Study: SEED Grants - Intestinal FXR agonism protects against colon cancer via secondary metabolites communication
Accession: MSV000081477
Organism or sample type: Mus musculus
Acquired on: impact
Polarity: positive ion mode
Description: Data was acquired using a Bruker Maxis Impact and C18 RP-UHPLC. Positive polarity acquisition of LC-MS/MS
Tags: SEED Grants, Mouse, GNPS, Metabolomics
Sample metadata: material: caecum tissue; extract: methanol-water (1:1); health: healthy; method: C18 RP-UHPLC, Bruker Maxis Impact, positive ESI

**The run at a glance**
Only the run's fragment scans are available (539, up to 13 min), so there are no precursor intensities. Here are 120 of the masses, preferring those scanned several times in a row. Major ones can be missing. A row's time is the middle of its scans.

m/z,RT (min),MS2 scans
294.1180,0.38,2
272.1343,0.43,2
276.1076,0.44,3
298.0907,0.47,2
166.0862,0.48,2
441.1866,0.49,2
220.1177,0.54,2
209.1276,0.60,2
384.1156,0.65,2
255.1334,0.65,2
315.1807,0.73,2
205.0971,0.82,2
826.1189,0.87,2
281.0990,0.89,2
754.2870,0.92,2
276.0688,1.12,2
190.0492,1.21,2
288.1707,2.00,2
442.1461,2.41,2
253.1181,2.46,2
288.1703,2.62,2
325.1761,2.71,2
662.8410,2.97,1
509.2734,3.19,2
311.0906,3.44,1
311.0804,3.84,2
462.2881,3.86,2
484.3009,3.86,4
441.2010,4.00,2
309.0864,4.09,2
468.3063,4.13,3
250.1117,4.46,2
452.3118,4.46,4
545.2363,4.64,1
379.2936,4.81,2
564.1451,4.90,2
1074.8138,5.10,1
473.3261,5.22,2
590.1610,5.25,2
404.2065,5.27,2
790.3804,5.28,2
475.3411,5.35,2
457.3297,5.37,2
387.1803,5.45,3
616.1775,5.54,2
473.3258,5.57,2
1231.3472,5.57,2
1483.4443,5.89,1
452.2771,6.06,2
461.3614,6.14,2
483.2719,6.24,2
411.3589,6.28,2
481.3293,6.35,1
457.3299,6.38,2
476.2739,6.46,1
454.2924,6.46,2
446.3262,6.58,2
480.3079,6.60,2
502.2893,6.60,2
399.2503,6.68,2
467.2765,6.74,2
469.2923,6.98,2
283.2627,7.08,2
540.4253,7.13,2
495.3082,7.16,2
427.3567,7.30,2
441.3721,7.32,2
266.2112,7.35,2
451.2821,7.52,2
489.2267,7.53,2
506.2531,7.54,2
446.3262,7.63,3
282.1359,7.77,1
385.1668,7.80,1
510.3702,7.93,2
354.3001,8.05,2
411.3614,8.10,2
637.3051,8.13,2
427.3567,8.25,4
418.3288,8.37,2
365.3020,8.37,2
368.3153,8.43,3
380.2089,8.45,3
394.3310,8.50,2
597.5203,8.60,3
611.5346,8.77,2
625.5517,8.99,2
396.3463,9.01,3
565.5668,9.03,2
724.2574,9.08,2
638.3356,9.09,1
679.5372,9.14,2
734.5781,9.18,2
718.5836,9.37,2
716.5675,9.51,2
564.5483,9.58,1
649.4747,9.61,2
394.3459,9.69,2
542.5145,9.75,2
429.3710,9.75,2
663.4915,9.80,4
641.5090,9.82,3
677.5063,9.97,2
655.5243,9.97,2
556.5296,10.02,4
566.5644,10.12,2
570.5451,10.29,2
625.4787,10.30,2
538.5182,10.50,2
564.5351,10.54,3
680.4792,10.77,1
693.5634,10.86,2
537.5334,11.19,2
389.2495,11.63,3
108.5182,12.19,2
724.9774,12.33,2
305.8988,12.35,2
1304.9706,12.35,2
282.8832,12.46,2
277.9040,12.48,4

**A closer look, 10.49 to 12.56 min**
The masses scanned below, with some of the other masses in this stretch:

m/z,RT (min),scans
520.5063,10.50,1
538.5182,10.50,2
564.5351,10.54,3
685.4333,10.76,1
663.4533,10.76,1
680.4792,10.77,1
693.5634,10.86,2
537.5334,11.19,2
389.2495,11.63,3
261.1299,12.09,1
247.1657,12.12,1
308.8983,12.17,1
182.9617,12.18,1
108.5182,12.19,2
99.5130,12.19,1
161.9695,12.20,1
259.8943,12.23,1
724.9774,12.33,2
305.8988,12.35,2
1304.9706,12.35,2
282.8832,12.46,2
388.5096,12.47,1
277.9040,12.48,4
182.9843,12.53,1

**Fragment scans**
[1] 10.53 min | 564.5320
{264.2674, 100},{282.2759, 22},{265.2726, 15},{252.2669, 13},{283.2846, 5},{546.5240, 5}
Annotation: Ion C36H70NO3+, likely [M+H]+ of C36H69NO3; structure open. This scan alone may not settle the call. Estimated probability 0.90.
Peak formulas, by exact mass:
- 546.5240 C36H68NO2+ (H2O lost)
- 264.2674 C18H34N+

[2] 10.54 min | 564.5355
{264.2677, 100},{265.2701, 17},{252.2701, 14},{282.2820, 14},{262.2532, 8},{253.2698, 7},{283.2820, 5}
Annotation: Tentatively the lipid Cer 36:2;O2 (C36H69NO3, [M+H]+). This scan alone may not settle the call. Estimated probability 0.54.
Peak formulas, by exact mass:
- 264.2677 C18H34N+
- 262.2532 C18H32N+

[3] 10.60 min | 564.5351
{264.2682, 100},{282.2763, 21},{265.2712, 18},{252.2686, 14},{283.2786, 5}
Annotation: Tentatively the lipid Cer 36:2;O2 (C36H69NO3, [M+H]+). This scan alone may not settle the call. Estimated probability 0.54.
Peak formulas, by exact mass:
- 264.2682 C18H34N+
- 252.2686 C17H34N+

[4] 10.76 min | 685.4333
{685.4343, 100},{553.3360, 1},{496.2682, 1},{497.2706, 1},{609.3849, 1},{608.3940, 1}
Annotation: Ion formula probably C42H63NaO4P+. This ion alone may not settle the call.

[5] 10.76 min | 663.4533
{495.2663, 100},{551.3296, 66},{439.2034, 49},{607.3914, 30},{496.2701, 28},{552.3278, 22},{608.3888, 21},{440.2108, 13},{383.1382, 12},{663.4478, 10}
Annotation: [M+H]+ of Tris(2,4-di-tert-butylphenyl)phosphate (C42H63O4P); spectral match. CC(C)(C)c1ccc(OP(=O)(Oc2ccc(C(C)(C)C)cc2C(C)(C)C)Oc2ccc(C(C)(C)C)cc2C(C)(C)C)c(C(C)(C)C)c1.
Peak formulas, by exact mass:
- 663.4478 precursor
- 607.3914 C38H56O4P+ (C4H8 lost)
- 551.3296 C34H48O4P+ (C8H16 lost)
- 495.2663 C30H40O4P+ (C12H24 lost)
- 440.2108 C26H33O4P+•
- 439.2034 C26H32O4P+

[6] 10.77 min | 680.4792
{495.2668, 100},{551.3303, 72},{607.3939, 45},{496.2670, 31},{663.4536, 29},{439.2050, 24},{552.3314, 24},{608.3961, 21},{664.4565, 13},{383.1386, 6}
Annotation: Elutes with scan 5, and the two masses fit one molecule, C42H63O4P, as [M+H]+ there and [M+NH4]+ here. [M+NH4]+ of C42H63O4P, probably Tris(2,4-di-tert-butylphenyl)phosphate, CC(C)(C)c1ccc(OP(=O)(Oc2ccc(C(C)(C)C)cc2C(C)(C)C)Oc2ccc(C(C)(C)C)cc2C(C)(C)C)c(C(C)(C)C)c1. Estimated probability 0.80. Likely class: Organic phosphoric acids and derivatives.
Peak formulas, by exact mass:
- 663.4536 C42H64O4P+ (NH3 lost)
- 551.3303 C34H48O4P+ (C8H19N lost)
- 495.2668 C30H40O4P+ (C12H27N lost)
- 439.2050 C26H32O4P+
Chance of each structure for C42H63O4P [M+NH4]+:
- Tris(2,4-di-tert-butylphenyl)phosphate, CC(C)(C)c1ccc(OP(=O)(Oc2ccc(C(C)(C)C)cc2C(C)(C)C)Oc2ccc(C(C)(C)C)cc2C(C)(C)C)c(C(C)(C)C)c1: 0.80
- not listed: 0.20

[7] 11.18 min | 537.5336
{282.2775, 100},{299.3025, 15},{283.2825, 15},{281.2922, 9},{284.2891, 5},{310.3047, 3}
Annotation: Ion formula C34H69N2O2+; adduct and structure open. This scan alone may not settle the call.

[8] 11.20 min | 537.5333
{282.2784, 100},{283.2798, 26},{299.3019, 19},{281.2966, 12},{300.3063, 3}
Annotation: Ion C34H69N2O2+, likely [M+H]+ of C34H68N2O2; structure open. This scan alone may not settle the call. Estimated probability 0.92.
Peak formulas, by exact mass:
- 282.2784 C18H36NO+
Chance of each structure for C34H68N2O2 [M+H]+:
- N-[2-(hexadecanoylamino)ethyl]hexadecanamide, CCCCCCCCCCCCCCCC(=O)NCCNC(=O)CCCCCCCCCCCCCCC: 0.45
- not listed: 0.55

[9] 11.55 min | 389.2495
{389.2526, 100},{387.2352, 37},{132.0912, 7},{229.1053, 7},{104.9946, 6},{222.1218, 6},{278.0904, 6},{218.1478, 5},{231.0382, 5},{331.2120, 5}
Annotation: Candidate ion formulas, none certain: C18H38NaO7+, score 0.11.

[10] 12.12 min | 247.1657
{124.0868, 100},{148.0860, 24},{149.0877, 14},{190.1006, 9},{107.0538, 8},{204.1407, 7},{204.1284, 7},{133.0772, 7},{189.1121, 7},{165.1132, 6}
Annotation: Ion formula probably C12H19N6+. This scan alone may not settle the call. Estimated probability 0.86.
Peak formulas, by exact mass:
- 165.1132 C8H13N4+ (C4H6N2 lost)
- 148.0860 C8H10N3+ (C4H9N3 lost)
- 124.0868 C6H10N3+ (C6H9N3 lost)

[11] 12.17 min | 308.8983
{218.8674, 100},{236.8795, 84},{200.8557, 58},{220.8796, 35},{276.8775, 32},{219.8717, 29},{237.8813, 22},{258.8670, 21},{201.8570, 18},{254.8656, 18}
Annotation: Reads as inorganic or metal-containing ion. Estimated probability 0.80.

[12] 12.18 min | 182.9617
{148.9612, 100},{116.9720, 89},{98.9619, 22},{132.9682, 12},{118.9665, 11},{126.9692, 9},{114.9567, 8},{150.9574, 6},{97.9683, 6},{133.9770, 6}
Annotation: Reads as inorganic or metal-containing ion. Estimated probability 0.80.

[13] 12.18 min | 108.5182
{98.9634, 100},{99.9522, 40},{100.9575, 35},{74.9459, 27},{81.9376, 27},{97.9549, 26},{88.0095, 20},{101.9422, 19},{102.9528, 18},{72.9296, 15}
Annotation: Reads as inorganic or metal-containing ion. Estimated probability 0.80.

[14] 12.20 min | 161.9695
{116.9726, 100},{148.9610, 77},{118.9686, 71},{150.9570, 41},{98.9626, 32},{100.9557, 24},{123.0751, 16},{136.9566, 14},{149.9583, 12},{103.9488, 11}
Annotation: Reads as inorganic or metal-containing ion. Estimated probability 0.80.

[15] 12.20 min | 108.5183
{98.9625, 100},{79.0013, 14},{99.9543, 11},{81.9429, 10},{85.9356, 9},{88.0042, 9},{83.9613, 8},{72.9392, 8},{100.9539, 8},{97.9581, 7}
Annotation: Reads as inorganic or metal-containing ion. This scan alone may not settle the call. Estimated probability 0.78.

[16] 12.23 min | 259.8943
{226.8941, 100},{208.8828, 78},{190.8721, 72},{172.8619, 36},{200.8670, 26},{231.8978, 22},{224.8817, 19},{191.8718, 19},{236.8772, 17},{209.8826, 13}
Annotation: Reads as inorganic or metal-containing ion. Estimated probability 0.80.

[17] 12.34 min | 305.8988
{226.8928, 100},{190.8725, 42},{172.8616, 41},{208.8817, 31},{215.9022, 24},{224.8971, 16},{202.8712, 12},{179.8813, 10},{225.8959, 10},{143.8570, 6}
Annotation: Reads as inorganic or metal-containing ion. Estimated probability 0.80.

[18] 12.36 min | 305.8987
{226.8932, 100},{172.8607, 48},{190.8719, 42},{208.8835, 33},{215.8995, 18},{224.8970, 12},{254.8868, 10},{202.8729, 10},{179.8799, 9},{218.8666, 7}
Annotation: Reads as inorganic or metal-containing ion. Estimated probability 0.80.

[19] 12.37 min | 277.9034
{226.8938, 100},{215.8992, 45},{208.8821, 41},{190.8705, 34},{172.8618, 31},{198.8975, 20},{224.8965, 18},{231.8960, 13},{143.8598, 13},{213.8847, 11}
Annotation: Reads as inorganic or metal-containing ion. Estimated probability 0.80.

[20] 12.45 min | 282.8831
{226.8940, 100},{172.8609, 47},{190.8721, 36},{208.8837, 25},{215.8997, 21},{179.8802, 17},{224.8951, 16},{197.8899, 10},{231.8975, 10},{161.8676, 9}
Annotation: Reads as inorganic or metal-containing ion. Estimated probability 0.80.

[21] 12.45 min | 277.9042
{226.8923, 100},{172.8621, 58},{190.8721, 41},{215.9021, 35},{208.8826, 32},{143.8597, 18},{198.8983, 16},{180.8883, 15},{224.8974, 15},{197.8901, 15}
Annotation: Reads as inorganic or metal-containing ion. Estimated probability 0.80.

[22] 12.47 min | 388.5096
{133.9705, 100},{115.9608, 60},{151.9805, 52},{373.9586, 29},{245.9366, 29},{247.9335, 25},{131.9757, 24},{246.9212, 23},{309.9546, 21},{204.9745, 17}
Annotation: Reads as inorganic or metal-containing ion. Estimated probability 0.65.

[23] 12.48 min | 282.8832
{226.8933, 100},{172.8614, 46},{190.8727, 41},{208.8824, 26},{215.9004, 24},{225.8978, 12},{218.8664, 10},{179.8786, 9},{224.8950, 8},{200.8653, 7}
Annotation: Reads as inorganic or metal-containing ion. Estimated probability 0.80.

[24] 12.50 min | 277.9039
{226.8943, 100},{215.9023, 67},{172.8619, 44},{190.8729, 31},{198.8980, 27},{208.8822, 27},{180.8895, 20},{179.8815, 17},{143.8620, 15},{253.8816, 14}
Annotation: Reads as inorganic or metal-containing ion. Estimated probability 0.80.

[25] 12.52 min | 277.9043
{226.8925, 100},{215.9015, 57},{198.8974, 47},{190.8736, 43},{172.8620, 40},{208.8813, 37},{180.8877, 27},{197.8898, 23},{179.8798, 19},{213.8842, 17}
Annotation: Reads as inorganic or metal-containing ion. Estimated probability 0.80.

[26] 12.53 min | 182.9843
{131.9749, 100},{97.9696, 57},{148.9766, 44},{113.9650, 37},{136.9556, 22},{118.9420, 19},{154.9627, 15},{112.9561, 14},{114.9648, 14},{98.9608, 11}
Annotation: Reads as inorganic or metal-containing ion. Estimated probability 0.80.

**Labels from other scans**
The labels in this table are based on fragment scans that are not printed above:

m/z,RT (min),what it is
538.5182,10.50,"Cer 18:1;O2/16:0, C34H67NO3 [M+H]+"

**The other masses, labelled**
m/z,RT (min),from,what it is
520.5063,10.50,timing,probably [M+H-H2O]+ of the molecule that gives 538.5182 (Cer 18:1;O2/16:0)
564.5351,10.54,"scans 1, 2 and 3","tentatively Cer 36:2;O2, C36H69NO3 [M+H]+"
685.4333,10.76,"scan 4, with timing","probably [M+Na]+ of the molecule that gives 663.4533 (putatively Tris(2,4-di-tert-butylphenyl)phosphate), usually a lab contaminant"
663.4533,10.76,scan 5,"putatively Tris(2,4-di-tert-butylphenyl)phosphate, C42H63O4P [M+H]+, usually a lab contaminant"
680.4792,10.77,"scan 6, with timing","probably [M+NH4]+ of the molecule that gives 663.4533 (putatively Tris(2,4-di-tert-butylphenyl)phosphate), usually a lab contaminant"
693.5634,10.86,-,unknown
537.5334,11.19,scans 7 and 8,probably C34H68N2O2 [M+H]+
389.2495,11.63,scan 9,unknown
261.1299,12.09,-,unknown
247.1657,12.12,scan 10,tentatively C12H19N6+
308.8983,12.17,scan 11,probably an inorganic or metal-containing ion
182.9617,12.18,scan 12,probably an inorganic or metal-containing ion
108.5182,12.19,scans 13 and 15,probably an inorganic or metal-containing ion
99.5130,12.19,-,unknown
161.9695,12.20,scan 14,probably an inorganic or metal-containing ion
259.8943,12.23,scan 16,probably an inorganic or metal-containing ion
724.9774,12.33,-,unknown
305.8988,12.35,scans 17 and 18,probably an inorganic or metal-containing ion
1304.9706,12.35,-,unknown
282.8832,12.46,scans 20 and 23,probably an inorganic or metal-containing ion
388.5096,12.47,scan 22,probably an inorganic or metal-containing ion
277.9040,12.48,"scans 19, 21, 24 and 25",probably an inorganic or metal-containing ion
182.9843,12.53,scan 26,probably an inorganic or metal-containing ion

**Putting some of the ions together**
- At 10.50 min, 2 masses probably come from one molecule, Cer 18:1;O2/16:0 (C34H67NO3): 538.5182 [M+H]+ and 520.5063 [M+H-H2O]+.
- At 10.76 min, 3 masses probably come from one molecule, putatively Tris(2,4-di-tert-butylphenyl)phosphate (C42H63O4P), usually a lab contaminant: 663.4533 [M+H]+, 685.4333 [M+Na]+ and 680.4792 [M+NH4]+.